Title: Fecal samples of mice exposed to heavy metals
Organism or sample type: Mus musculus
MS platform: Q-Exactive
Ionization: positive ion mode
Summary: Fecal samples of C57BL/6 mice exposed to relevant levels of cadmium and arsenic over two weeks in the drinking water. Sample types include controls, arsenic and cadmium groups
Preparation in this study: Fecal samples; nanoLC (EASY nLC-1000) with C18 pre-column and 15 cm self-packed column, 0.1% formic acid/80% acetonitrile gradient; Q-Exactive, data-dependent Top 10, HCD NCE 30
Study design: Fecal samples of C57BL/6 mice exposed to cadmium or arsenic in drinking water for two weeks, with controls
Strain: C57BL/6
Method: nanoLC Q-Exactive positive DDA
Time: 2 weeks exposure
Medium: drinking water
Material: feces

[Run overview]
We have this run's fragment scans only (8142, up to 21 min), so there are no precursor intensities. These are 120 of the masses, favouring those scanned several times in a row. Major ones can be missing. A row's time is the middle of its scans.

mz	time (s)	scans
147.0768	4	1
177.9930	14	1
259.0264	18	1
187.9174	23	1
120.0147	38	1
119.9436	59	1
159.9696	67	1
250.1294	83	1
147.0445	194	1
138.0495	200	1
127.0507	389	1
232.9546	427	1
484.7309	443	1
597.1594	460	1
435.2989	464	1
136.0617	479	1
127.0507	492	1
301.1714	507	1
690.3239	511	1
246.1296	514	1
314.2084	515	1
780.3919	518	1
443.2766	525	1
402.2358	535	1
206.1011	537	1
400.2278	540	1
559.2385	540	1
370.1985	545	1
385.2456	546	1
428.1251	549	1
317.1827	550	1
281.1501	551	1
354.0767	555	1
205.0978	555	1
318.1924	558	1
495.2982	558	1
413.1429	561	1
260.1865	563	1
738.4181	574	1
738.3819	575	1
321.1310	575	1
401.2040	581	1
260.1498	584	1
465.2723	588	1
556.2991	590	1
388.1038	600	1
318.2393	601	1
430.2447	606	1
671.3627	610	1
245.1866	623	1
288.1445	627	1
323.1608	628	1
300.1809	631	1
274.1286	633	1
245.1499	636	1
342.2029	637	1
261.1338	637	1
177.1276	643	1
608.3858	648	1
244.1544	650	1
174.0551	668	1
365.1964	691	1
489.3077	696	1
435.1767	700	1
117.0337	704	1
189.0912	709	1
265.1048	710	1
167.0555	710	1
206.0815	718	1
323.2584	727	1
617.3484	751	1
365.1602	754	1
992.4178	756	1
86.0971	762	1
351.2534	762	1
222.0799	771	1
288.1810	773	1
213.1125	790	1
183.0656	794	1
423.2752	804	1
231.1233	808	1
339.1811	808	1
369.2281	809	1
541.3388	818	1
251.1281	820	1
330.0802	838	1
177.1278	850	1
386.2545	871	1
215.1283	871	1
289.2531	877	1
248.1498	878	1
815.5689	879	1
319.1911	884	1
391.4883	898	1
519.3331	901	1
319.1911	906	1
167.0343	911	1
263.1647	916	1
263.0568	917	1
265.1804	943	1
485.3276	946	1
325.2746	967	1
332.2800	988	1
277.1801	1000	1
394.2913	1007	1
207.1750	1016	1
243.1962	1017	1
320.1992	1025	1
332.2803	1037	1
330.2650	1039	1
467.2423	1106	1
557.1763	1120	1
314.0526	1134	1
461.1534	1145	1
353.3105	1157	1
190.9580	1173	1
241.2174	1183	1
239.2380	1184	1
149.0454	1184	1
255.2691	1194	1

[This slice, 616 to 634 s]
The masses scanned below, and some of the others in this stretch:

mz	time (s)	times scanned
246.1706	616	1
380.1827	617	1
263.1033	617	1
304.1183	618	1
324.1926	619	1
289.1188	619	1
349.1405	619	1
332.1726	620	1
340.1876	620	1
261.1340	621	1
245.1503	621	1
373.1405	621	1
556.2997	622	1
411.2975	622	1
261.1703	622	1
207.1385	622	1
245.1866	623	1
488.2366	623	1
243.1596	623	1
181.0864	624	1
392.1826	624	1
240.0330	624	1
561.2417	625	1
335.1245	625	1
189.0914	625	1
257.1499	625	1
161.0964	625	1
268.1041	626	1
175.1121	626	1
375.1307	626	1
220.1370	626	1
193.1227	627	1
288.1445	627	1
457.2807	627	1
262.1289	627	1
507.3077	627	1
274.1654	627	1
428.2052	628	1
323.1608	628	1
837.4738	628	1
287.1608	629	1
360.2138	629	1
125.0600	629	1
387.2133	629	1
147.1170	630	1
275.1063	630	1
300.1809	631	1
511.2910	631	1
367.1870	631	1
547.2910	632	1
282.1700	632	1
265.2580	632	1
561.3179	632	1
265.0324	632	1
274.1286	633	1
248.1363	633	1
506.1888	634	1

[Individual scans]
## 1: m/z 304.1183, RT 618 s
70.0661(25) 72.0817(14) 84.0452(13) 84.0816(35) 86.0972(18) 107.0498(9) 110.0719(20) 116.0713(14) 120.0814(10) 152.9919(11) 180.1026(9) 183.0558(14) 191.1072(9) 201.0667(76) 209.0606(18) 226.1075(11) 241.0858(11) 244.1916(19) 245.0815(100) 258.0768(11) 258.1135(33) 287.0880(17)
Ion formula C16H18NO5+; adduct and structure open. (p = 0.99).
Peak formulas, by exact mass:
  70.0661 C4H8N+
  72.0817 C4H10N+
  84.0452 C4H6NO+
  84.0816 C5H10N+
  86.0972 C5H12N+
  107.0498 C7H7O+ loss of C9H11NO4
  116.0713 C5H10NO2+ loss of C11H8O3
  120.0814 C8H10N+ loss of C8H8O5
  180.1026 C10H14NO2+ loss of C6H4O3
  191.1072 C12H15O2+ loss of C4H3NO3
  209.0606 C14H9O2+
  245.0815 C14H13O4+ loss of C2H5NO
  258.0768 C14H12NO4+ loss of C2H6O
  258.1135 C15H16NO3+ loss of CH2O2

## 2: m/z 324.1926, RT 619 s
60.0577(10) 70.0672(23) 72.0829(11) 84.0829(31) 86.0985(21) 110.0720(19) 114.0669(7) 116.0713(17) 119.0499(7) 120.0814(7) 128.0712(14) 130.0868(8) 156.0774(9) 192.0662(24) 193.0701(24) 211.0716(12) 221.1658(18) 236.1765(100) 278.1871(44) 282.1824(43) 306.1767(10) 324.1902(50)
Mass differences fit C2H2O to 282.1824, CH2O2 to 278.1871. Ranked ion formulas (unconfirmed): C16H26N3O4+, score 0.72. The first would be C16H25N3O4 as [M+H]+. If C16H26N3O4+: fragments: 282.1824 C14H24N3O3+, 278.1871 C15H24N3O2+, 236.1765 C13H22N3O+, 221.1658 C13H21N2O+, 211.0716 C9H11N2O4+, 192.0662 C10H10NO3+, 156.0774 C6H10N3O2+, 130.0868 C6H12NO2+, 128.0712 C6H10NO2+, 120.0814 C8H10N+, 119.0499 C8H7O+, 116.0713 C5H10NO2+, 114.0669 C4H8N3O+, 110.0720 C5H8N3+.

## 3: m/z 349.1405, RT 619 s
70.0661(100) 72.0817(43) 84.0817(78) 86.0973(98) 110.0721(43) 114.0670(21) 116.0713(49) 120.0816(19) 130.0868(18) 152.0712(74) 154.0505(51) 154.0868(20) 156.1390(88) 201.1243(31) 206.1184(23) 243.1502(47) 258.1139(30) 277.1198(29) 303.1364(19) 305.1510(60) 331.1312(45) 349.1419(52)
Ion formula C17H21N2O6+; adduct and structure open. (p = 0.95).
Peak formulas, by exact mass:
  70.0661 C4H8N+
  72.0817 C4H10N+
  84.0817 C5H10N+
  86.0973 C5H12N+
  116.0713 C5H10NO2+
  120.0816 C8H10N+
  130.0868 C6H12NO2+
  152.0712 C8H10NO2+ loss of C9H11NO4
  154.0505 C7H8NO3+ loss of C10H13NO3
  154.0868 C8H12NO2+ loss of C9H9NO4
  201.1243 C9H17N2O3+ loss of C8H4O3
  206.1184 C12H16NO2+ loss of C5H5NO4
  243.1502 C15H19N2O+ loss of C2H2O5
  258.1139 C15H16NO3+ loss of C2H5NO3
  277.1198 C14H17N2O4+ loss of C3H4O2
  303.1364 C16H19N2O4+ loss of CH2O2
  305.1510 C16H21N2O4+ loss of CO2
  331.1312 C17H19N2O5+ loss of H2O
  349.1419 C17H21N2O6+ (precursor)

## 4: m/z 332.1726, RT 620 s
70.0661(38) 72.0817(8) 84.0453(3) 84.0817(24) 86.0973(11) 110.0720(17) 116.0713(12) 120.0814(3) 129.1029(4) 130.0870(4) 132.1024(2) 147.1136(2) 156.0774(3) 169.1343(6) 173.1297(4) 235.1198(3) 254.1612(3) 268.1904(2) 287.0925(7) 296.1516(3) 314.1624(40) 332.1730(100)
Mass differences fit H2O to 314.1624. Ranked ion formulas (unconfirmed): C16H22N5O3+, score 0.65; C15H26NO7+, score 0.35. The first would be C16H21N5O3 as [M+H]+. If C16H22N5O3+: assigned product ions: 314.1624 C16H20N5O2+, 296.1516 C16H18N5O+, 235.1198 C11H15N4O2+, 173.1297 C8H17N2O2+, 169.1343 C9H17N2O+, 156.0774 C6H10N3O2+, 147.1136 C6H15N2O2+, 132.1024 C6H14NO2+, 130.0870 C6H12NO2+, 129.1029 C6H13N2O+, 120.0814 C8H10N+, 116.0713 C5H10NO2+, 110.0720 C5H8N3+, 86.0973 C5H12N+, 84.0817 C5H10N+, 84.0453 C4H6NO+, 72.0817 C4H10N+, 70.0661 C4H8N+.

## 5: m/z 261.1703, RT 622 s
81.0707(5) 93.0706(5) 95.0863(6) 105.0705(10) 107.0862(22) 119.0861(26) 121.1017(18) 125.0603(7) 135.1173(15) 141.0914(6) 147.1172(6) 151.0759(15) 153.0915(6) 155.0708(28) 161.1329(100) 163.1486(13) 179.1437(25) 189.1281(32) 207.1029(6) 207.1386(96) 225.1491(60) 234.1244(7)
C13H25O5+; most likely C13H24O5 as [M+H]+. No structure assigned. (p = 0.99).
Peak formulas, by exact mass:
  81.0707 C6H9+ loss of C7H16O5
  93.0706 C7H9+
  95.0863 C7H11+ loss of C6H14O5
  105.0705 C8H9+
  107.0862 C8H11+
  119.0861 C9H11+
  121.1017 C9H13+
  125.0603 C7H9O2+
  135.1173 C10H15+
  141.0914 C8H13O2+ loss of C5H12O3
  147.1172 C11H15+
  161.1329 C12H17+
  163.1486 C12H19+
  179.1437 C12H19O+
  189.1281 C13H17O+
  207.1386 C13H19O2+ loss of 3 H2O
  225.1491 C13H21O3+ loss of 2 H2O

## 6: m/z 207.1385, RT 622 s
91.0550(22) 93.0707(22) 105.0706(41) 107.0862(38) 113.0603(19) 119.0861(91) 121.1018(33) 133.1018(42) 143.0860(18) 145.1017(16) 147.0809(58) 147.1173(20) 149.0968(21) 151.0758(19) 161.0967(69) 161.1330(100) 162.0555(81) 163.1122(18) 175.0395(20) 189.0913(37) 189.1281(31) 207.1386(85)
Mass differences fit H2O to 189.1281, CH2O2 to 161.1330, C2H6O to 161.0967, C2H4O2 to 147.1173. Fragments with one fitting formula: 161.1330 C12H17+, 149.0968 C10H13O+, 147.1173 C11H15+, 145.1017 C11H13+, 133.1018 C10H13+, 121.1018 C9H13+, 119.0861 C9H11+, 113.0603 C6H9O2+, 107.0862 C8H11+, 105.0706 C8H9+, 93.0707 C7H9+, 91.0550 C7H7+. Commonly read as 91.0550 (benzyl or tropylium), though other structures fit.

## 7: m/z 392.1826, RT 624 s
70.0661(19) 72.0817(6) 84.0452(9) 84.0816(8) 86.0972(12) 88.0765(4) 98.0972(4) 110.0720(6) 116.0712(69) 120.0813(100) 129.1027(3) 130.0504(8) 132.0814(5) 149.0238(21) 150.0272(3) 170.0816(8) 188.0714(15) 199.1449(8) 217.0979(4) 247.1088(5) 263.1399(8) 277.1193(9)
C19H26N3O6+; most likely C19H25N3O6 as [M+H]+. No structure assigned. (p = 0.98). Class: Carboxylic acids and derivatives.
Peak formulas, by exact mass:
  70.0661 C4H8N+
  72.0817 C4H10N+
  84.0452 C4H6NO+
  84.0816 C5H10N+
  86.0972 C5H12N+
  110.0720 C5H8N3+
  116.0712 C5H10NO2+
  120.0813 C8H10N+
  130.0504 C5H8NO3+
  132.0814 C9H10N+
  149.0238 C8H5O3+
  170.0816 C8H12NO3+
  188.0714 C11H10NO2+
  199.1449 C10H19N2O2+ loss of C9H7NO4
  247.1088 C13H15N2O3+ loss of C6H11NO3
  263.1399 C14H19N2O3+ loss of C5H7NO3
  277.1193 C14H17N2O4+ loss of C5H9NO2

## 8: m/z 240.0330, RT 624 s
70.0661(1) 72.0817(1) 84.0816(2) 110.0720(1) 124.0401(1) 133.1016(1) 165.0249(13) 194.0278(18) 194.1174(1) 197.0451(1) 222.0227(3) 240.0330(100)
C10H10NO4S+; most likely C10H9NO4S as [M+H]+. No structure assigned. (p = 0.71).
Peak formulas, by exact mass:
  165.0249 C8H7NOS+•
  194.0278 C9H8NO2S+ loss of CH2O2
  222.0227 C10H8NO3S+ loss of H2O
  240.0330 C10H10NO4S+ (precursor)
Ranked candidates for C10H9NO4S [M+H]+:
  3-(1,3-benzothiazol-6-yl)-2,3-dihydroxypropanoic acid, O=C(O)C(O)C(O)c1ccc2ncsc2c1 0.06
  3-(1,3-benzothiazol-2-yl)-2,3-dihydroxypropanoic acid, O=C(O)C(O)C(O)c1nc2ccccc2s1 0.05
  not listed 0.89

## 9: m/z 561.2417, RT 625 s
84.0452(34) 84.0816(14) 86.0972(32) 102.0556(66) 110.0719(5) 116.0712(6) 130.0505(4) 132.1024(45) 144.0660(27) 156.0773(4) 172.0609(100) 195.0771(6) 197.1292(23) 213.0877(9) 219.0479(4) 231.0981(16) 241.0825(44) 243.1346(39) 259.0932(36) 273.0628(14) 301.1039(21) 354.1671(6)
C23H37N4O12+; most likely C23H36N4O12 as [M+H]+. No structure assigned. (p = 0.96). Class: Polypeptides.
Peak formulas, by exact mass:
  84.0452 C4H6NO+
  84.0816 C5H10N+
  86.0972 C5H12N+
  102.0556 C4H8NO2+
  110.0719 C5H8N3+
  116.0712 C5H10NO2+
  130.0505 C5H8NO3+
  132.1024 C6H14NO2+
  144.0660 C6H10NO3+
  172.0609 C7H10NO4+
  195.0771 C9H11N2O3+
  197.1292 C10H17N2O2+
  213.0877 C9H13N2O4+
  231.0981 C9H15N2O5+
  241.0825 C10H13N2O5+
  243.1346 C11H19N2O4+
  259.0932 C10H15N2O6+
  301.1039 C12H17N2O7+
  354.1671 C16H24N3O6+
Ranked candidates for C23H36N4O12 [M+H]+:
  CCC(C)C(NC(=O)C(CCC(=O)O)NC(=O)C(CCC(=O)O)NC(=O)C(CCC(=O)O)NC(C)=O)C(=O)O (in silico) 0.17
  not listed 0.83

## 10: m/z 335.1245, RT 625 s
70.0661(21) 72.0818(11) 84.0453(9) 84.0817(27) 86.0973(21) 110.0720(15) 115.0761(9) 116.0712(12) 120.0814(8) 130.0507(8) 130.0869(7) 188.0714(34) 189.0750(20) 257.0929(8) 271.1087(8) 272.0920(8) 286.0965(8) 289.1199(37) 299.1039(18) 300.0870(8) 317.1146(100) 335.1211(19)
C16H19N2O6+; most likely C16H18N2O6 as [M+H]+. No structure assigned. (p = 0.84).
Peak formulas, by exact mass:
  70.0661 C4H8N+
  72.0818 C4H10N+
  84.0453 C4H6NO+
  84.0817 C5H10N+
  86.0973 C5H12N+
  115.0761 C6H11O2+
  116.0712 C5H10NO2+
  120.0814 C8H10N+
  130.0507 C5H8NO3+
  130.0869 C6H12NO2+
  188.0714 C11H10NO2+ loss of C5H9NO4
  257.0929 C14H13N2O3+ loss of C2H6O3
  271.1087 C15H15N2O3+ loss of CH2O2 + H2O
  272.0920 C15H14NO4+ loss of CH5NO2
  289.1199 C15H17N2O4+ loss of CH2O2
  299.1039 C16H15N2O4+ loss of 2 H2O
  300.0870 C16H14NO5+ loss of H2O + NH3
  317.1146 C16H17N2O5+ loss of H2O
Ranked candidates for C16H18N2O6 [M+H]+:
  O=C(O)CCC(NC(Cc1c[nH]c2ccccc12)C(=O)O)C(=O)O 0.20
  not listed 0.80

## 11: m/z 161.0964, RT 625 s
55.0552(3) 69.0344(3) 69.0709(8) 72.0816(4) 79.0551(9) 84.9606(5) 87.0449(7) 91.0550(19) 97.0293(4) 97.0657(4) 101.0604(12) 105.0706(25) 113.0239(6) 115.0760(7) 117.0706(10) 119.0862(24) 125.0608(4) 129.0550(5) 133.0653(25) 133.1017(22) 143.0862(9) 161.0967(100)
Ion formula C11H13O+; adduct and structure open. (p = 0.99).
Peak formulas, by exact mass:
  55.0552 C4H7+ loss of C7H6O
  69.0344 C4H5O+ loss of C7H8
  69.0709 C5H9+ loss of C6H4O
  79.0551 C6H7+ loss of C5H6O
  91.0550 C7H7+ loss of C4H6O
  97.0657 C6H9O+ loss of C5H4
  105.0706 C8H9+ loss of C3H4O
  117.0706 C9H9+ loss of C2H4O
  119.0862 C9H11+ loss of C2H2O
  133.0653 C9H9O+ loss of C2H4
  133.1017 C10H13+ loss of CO
  143.0862 C11H11+ loss of H2O
  161.0967 C11H13O+ (precursor)

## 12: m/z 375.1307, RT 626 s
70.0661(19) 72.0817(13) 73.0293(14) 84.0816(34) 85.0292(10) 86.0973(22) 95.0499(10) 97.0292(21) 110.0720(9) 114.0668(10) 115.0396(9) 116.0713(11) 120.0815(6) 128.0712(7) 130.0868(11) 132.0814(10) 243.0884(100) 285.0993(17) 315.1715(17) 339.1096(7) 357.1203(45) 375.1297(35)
C17H19N4O6+; most likely C17H18N4O6 as [M+H]+. No structure assigned. (p = 0.90). Class: Pteridines and derivatives.
Peak formulas, by exact mass:
  70.0661 C4H8N+
  72.0817 C4H10N+
  73.0293 C3H5O2+
  84.0816 C5H10N+
  85.0292 C4H5O2+
  86.0973 C5H12N+
  95.0499 C6H7O+
  97.0292 C5H5O2+
  110.0720 C5H8N3+
  114.0668 C4H8N3O+
  115.0396 C5H7O3+
  116.0713 C5H10NO2+
  120.0815 C8H10N+
  128.0712 C6H10NO2+
  130.0868 C6H12NO2+
  132.0814 C9H10N+
  243.0884 C12H11N4O2+ loss of C5H8O4
  285.0993 C14H13N4O3+ loss of C3H6O3
  339.1096 C17H15N4O4+ loss of 2 H2O
  357.1203 C17H17N4O5+ loss of H2O
  375.1297 C17H19N4O6+ (precursor)
Ranked candidates for C17H18N4O6 [M+H]+:
  Vitamin B2 aldehyde, Cc1cc2nc3c(=O)[nH]c(=O)nc-3n(CC(O)C(O)C(O)C=O)c2cc1C 0.21
  Cc1cc2nc3c(=O)[nH]c(=O)nc-3n(CC3OC(O)C(O)C3O)c2cc1C 0.14
  not listed 0.65

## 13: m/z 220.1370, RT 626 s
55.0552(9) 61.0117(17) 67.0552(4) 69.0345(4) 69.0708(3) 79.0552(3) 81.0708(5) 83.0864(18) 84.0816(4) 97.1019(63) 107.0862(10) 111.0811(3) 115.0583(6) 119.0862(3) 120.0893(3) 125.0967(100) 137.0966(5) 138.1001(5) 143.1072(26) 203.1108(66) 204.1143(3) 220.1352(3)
Ion formula C10H22NO2S+; adduct and structure open. (p = 0.96). Class: Lactones.
Peak formulas, by exact mass:
  55.0552 C4H7+ loss of C6H15NO2S
  61.0117 C2H5S+ loss of C8H17NO2
  67.0552 C5H7+
  69.0345 C4H5O+
  81.0708 C6H9+
  83.0864 C6H11+ loss of C4H11NO2S
  84.0816 C5H10N+ loss of C5H12O2S
  97.1019 C7H13+ loss of C3H9NO2S
  107.0862 C8H11+
  115.0583 C6H11S+ loss of C4H11NO2
  125.0967 C8H13O+
  137.0966 C9H13O+
  143.1072 C8H15O2+ loss of C2H7NS
  203.1108 C10H19O2S+ loss of NH3
  220.1352 C10H22NO2S+ (precursor)

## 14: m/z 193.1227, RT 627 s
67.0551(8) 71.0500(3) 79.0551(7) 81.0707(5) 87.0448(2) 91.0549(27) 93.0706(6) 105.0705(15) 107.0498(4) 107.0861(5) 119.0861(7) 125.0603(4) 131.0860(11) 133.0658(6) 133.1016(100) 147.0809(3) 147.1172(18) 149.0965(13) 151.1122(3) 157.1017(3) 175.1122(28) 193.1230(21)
Ion formula C12H17O2+; adduct and structure open. (p = 1.00).
Peak formulas, by exact mass:
  67.0551 C5H7+ loss of C7H10O2
  79.0551 C6H7+ loss of C6H10O2
  81.0707 C6H9+ loss of C6H8O2
  91.0549 C7H7+ loss of C5H10O2
  93.0706 C7H9+ loss of C5H8O2
  105.0705 C8H9+ loss of C4H8O2
  107.0861 C8H11+ loss of C4H6O2
  119.0861 C9H11+ loss of C3H6O2
  131.0860 C10H11+ loss of C2H6O2
  133.0658 C9H9O+ loss of C3H8O
  133.1016 C10H13+ loss of C2H4O2
  147.1172 C11H15+ loss of CH2O2
  149.0965 C10H13O+ loss of C2H4O
  175.1122 C12H15O+ loss of H2O
  193.1230 C12H17O2+ (precursor)

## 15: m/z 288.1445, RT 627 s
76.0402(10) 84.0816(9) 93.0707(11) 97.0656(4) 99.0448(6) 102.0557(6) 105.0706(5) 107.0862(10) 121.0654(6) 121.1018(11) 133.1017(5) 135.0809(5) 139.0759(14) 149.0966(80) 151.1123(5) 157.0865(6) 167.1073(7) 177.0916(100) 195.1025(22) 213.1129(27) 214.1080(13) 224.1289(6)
C13H22NO6+; most likely C13H21NO6 as [M+H]+. No structure assigned. (p = 0.94). Class: Carboxylic acids and derivatives.
Peak formulas, by exact mass:
  76.0402 C2H6NO2+
  84.0816 C5H10N+
  93.0707 C7H9+ loss of C6H13NO6
  97.0656 C6H9O+ loss of C7H13NO5
  99.0448 C5H7O2+ loss of C8H15NO4
  102.0557 C4H8NO2+ loss of C9H14O4
  105.0706 C8H9+ loss of C5H13NO6
  107.0862 C8H11+ loss of C5H11NO6
  121.0654 C8H9O+ loss of C5H13NO5
  121.1018 C9H13+ loss of C4H9NO6
  133.1017 C10H13+ loss of C3H9NO6
  135.0809 C9H11O+ loss of C4H11NO5
  139.0759 C8H11O2+ loss of C5H11NO4
  149.0966 C10H13O+ loss of C3H9NO5
  151.1123 C10H15O+ loss of C3H7NO5
  157.0865 C8H13O3+ loss of C5H9NO3
  167.1073 C10H15O2+ loss of C3H7NO4
  177.0916 C11H13O2+
  195.1025 C11H15O3+ loss of C2H7NO3
  213.1129 C11H17O4+ loss of C2H5NO2
  214.1080 C10H16NO4+ loss of C3H6O2
  224.1289 C12H18NO3+ loss of CH2O2 + H2O

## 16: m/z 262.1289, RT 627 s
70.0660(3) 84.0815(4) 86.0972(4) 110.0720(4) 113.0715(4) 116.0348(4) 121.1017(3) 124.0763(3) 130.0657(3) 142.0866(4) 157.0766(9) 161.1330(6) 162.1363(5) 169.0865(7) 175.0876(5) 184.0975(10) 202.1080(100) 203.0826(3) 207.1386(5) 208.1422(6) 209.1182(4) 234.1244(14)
C11H20NO6+; most likely C11H19NO6 as [M+H]+. No structure assigned. (p = 0.93). Class: Carboxylic acids and derivatives.
Peak formulas, by exact mass:
  84.0815 C5H10N+ loss of C6H10O6
  142.0866 C7H12NO2+ loss of C4H8O4
  169.0865 C9H13O3+ loss of C2H7NO3
  184.0975 C9H14NO3+ loss of C2H6O3
  202.1080 C9H16NO4+ loss of C2H4O2
Ranked candidates for C11H19NO6 [M+H]+:
  CC(=O)OCC(C)(C)C(O)C(=O)NCCC(=O)O (in silico) 0.15
  CC(=O)OC(=O)CCNC(=O)C(O)C(C)(C)CO 0.04
  not listed 0.81

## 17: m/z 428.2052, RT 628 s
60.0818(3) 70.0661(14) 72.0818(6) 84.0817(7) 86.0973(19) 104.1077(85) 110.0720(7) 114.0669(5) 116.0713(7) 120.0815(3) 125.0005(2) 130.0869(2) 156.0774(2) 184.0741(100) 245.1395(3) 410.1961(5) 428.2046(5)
Lipid LPC 9:1;O2 (C17H34NO9P, [M+H]+); chains and positions are not fixed. (p = 0.96).
Peak formulas, by exact mass:
  70.0661 C4H8N+
  72.0818 C4H10N+
  84.0817 C5H10N+
  86.0973 C5H12N+
  104.1077 C5H14NO+
  116.0713 C5H10NO2+
  184.0741 C5H15NO4P+
  410.1961 C17H33NO8P+ loss of H2O
  428.2046 C17H35NO9P+ (precursor)

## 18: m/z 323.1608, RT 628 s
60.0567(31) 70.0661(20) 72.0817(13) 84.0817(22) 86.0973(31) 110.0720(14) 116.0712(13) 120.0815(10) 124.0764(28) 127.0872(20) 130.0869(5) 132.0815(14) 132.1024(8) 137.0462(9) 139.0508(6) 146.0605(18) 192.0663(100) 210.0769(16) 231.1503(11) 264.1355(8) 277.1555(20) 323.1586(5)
C16H23N2O5+; most likely C16H22N2O5 as [M+H]+. No structure assigned. (p = 0.76).
Peak formulas, by exact mass:
  70.0661 C4H8N+
  72.0817 C4H10N+
  84.0817 C5H10N+
  86.0973 C5H12N+
  116.0712 C5H10NO2+
  120.0815 C8H10N+
  124.0764 C7H10NO+ loss of C9H13NO4
  127.0872 C6H11N2O+ loss of C10H12O4
  130.0869 C6H12NO2+ loss of C10H11NO3
  132.0815 C9H10N+ loss of C7H13NO5
  132.1024 C6H14NO2+ loss of C10H9NO3
  139.0508 C6H7N2O2+ loss of C10H16O3
  146.0605 C9H8NO+ loss of C7H15NO4
  192.0663 C10H10NO3+ loss of C6H13NO2
  210.0769 C10H12NO4+ loss of C6H11NO
  231.1503 C14H19N2O+ loss of C2H4O4
  277.1555 C15H21N2O3+ loss of CH2O2
  323.1586 C16H23N2O5+ (precursor)

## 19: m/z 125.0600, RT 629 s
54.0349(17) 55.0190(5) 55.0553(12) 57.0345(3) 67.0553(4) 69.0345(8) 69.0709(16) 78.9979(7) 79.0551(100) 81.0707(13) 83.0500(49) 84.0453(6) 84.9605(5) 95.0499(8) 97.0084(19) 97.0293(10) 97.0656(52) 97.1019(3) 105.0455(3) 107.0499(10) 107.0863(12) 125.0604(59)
Ion formula C7H9O2+; adduct and structure open. (p = 1.00).
Peak formulas, by exact mass:
  55.0190 C3H3O+ loss of C4H6O
  55.0553 C4H7+ loss of C3H2O2
  67.0553 C5H7+ loss of C2H2O2
  69.0345 C4H5O+ loss of C3H4O
  69.0709 C5H9+ loss of C2O2
  79.0551 C6H7+ loss of CH2O2
  81.0707 C6H9+ loss of CO2
  83.0500 C5H7O+ loss of C2H2O
  95.0499 C6H7O+ loss of CH2O
  97.0293 C5H5O2+ loss of C2H4
  97.0656 C6H9O+ loss of CO
  107.0499 C7H7O+ loss of H2O
  125.0604 C7H9O2+ (precursor)

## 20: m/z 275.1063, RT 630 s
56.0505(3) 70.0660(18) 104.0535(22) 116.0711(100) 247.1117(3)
C11H19N2O4S+; most likely C11H18N2O4S as [M+H]+. No structure assigned. (p = 1.00).
Peak formulas, by exact mass:
  70.0660 C4H8N+
  104.0535 C4H10NS+ loss of C7H9NO4
  116.0711 C5H10NO2+ loss of C6H9NO2S
Ranked candidates for C11H18N2O4S [M+H]+:
  CSCCC(NC=O)C(=O)N1CCCC1C(=O)O (in silico) 0.23
  not listed 0.77

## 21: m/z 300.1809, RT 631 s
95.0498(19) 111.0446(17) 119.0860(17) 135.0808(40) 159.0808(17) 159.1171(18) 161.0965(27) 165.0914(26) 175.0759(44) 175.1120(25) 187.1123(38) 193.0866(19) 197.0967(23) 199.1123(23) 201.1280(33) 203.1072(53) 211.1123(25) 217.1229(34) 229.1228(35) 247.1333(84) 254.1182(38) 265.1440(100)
C15H26NO5+; most likely C15H22O5 as [M+NH4]+. No structure assigned. (p = 0.99).
Peak formulas, by exact mass:
  95.0498 C6H7O+
  111.0446 C6H7O2+ loss of C9H19NO3
  119.0860 C9H11+ loss of C6H15NO5
  135.0808 C9H11O+ loss of C6H15NO4
  159.0808 C11H11O+
  159.1171 C12H15+
  161.0965 C11H13O+
  165.0914 C10H13O2+ loss of C5H13NO3
  175.1120 C12H15O+
  187.1123 C13H15O+
  197.0967 C14H13O+
  199.1123 C14H15O+
  201.1280 C14H17O+
  203.1072 C13H15O2+
  211.1123 C15H15O+
  217.1229 C14H17O2+
  229.1228 C15H17O2+
  247.1333 C15H19O3+ loss of 2 H2O + NH3
  265.1440 C15H21O4+ loss of H2O + NH3

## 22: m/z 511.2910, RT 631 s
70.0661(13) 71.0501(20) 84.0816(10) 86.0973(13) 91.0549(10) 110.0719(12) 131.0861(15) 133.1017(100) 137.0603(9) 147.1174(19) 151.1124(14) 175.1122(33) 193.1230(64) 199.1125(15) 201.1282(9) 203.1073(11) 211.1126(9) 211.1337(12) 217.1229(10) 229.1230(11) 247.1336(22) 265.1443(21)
Fragments with one fitting formula: 147.1174 C11H15+, 133.1017 C10H13+, 131.0861 C10H11+, 110.0719 C5H8N3+, 91.0549 C7H7+, 86.0973 C5H12N+, 84.0816 C5H10N+, 71.0501 C4H7O+, 70.0661 C4H8N+.

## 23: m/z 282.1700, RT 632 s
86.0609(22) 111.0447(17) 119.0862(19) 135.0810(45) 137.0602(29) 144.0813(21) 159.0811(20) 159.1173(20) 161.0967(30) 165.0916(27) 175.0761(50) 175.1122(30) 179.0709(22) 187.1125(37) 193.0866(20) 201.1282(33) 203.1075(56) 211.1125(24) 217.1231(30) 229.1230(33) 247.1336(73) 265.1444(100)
Ion formula C15H24NO4+; adduct and structure open. (p = 1.00). Class: Prenol lipids.
Peak formulas, by exact mass:
  111.0447 C6H7O2+ loss of C9H17NO2
  119.0862 C9H11+ loss of C6H13NO4
  135.0810 C9H11O+ loss of C6H13NO3
  137.0602 C8H9O2+ loss of C7H15NO2
  159.1173 C12H15+ loss of C3H9NO4
  161.0967 C11H13O+ loss of C4H11NO3
  165.0916 C10H13O2+ loss of C5H11NO2
  175.1122 C12H15O+ loss of C3H9NO3
  179.0709 C10H11O3+ loss of C5H13NO
  187.1125 C13H15O+
  193.0866 C11H13O3+ loss of C4H11NO
  201.1282 C14H17O+
  203.1075 C13H15O2+
  211.1125 C15H15O+
  217.1231 C14H17O2+
  229.1230 C15H17O2+ loss of 2 H2O + NH3
  247.1336 C15H19O3+ loss of H2O + NH3
  265.1444 C15H21O4+ loss of NH3

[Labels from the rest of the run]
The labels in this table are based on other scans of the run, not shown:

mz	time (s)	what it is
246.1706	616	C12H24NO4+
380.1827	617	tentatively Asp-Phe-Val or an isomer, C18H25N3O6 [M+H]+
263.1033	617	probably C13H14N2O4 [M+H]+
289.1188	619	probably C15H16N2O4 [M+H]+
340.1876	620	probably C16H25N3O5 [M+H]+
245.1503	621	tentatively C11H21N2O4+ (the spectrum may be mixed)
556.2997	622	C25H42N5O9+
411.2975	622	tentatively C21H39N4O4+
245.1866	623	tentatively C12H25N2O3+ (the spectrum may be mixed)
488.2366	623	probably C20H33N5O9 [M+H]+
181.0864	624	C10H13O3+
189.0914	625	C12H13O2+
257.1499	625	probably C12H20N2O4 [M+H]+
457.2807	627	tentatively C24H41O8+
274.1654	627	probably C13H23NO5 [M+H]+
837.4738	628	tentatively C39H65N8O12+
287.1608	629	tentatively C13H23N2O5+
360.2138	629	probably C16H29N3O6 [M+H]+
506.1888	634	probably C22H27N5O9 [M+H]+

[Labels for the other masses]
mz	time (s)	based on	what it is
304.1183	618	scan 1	C16H18NO5+
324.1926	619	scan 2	unassigned
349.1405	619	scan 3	C17H21N2O6+
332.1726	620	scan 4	unassigned
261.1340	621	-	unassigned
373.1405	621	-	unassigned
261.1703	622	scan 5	probably C13H24O5 [M+H]+
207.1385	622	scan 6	unassigned
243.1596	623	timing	probably [M+H-H2O]+ of the molecule that gives 261.1703 (C13H24O5)
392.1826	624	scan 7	probably C19H25N3O6 [M+H]+
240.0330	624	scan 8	probably C10H9NO4S [M+H]+
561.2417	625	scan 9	probably C23H36N4O12 [M+H]+
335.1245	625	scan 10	probably C16H18N2O6 [M+H]+
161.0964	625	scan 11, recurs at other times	C11H13O+ (perhaps background, or a peak's tail)
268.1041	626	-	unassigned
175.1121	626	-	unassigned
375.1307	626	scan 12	probably C17H18N4O6 [M+H]+
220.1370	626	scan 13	C10H22NO2S+
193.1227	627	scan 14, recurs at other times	C12H17O2+ (perhaps background, or a peak's tail)
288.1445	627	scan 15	probably C13H21NO6 [M+H]+
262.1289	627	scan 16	probably C11H19NO6 [M+H]+
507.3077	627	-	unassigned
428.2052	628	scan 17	LPC 9:1;O2, C17H34NO9P [M+H]+
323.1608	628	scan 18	probably C16H22N2O5 [M+H]+
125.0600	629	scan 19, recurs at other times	C7H9O2+ (perhaps background, or a peak's tail)
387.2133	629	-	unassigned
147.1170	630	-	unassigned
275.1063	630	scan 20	probably C11H18N2O4S [M+H]+
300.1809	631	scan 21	probably C15H22O5 [M+NH4]+
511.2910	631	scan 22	unassigned
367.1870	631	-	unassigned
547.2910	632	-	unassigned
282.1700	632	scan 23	C15H24NO4+
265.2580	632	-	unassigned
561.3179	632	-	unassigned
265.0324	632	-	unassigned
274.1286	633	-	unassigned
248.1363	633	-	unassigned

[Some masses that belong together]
- At 622 s, 2 masses probably come from one molecule, C13H24O5: 261.1703 [M+H]+ and 243.1596 [M+H-H2O]+.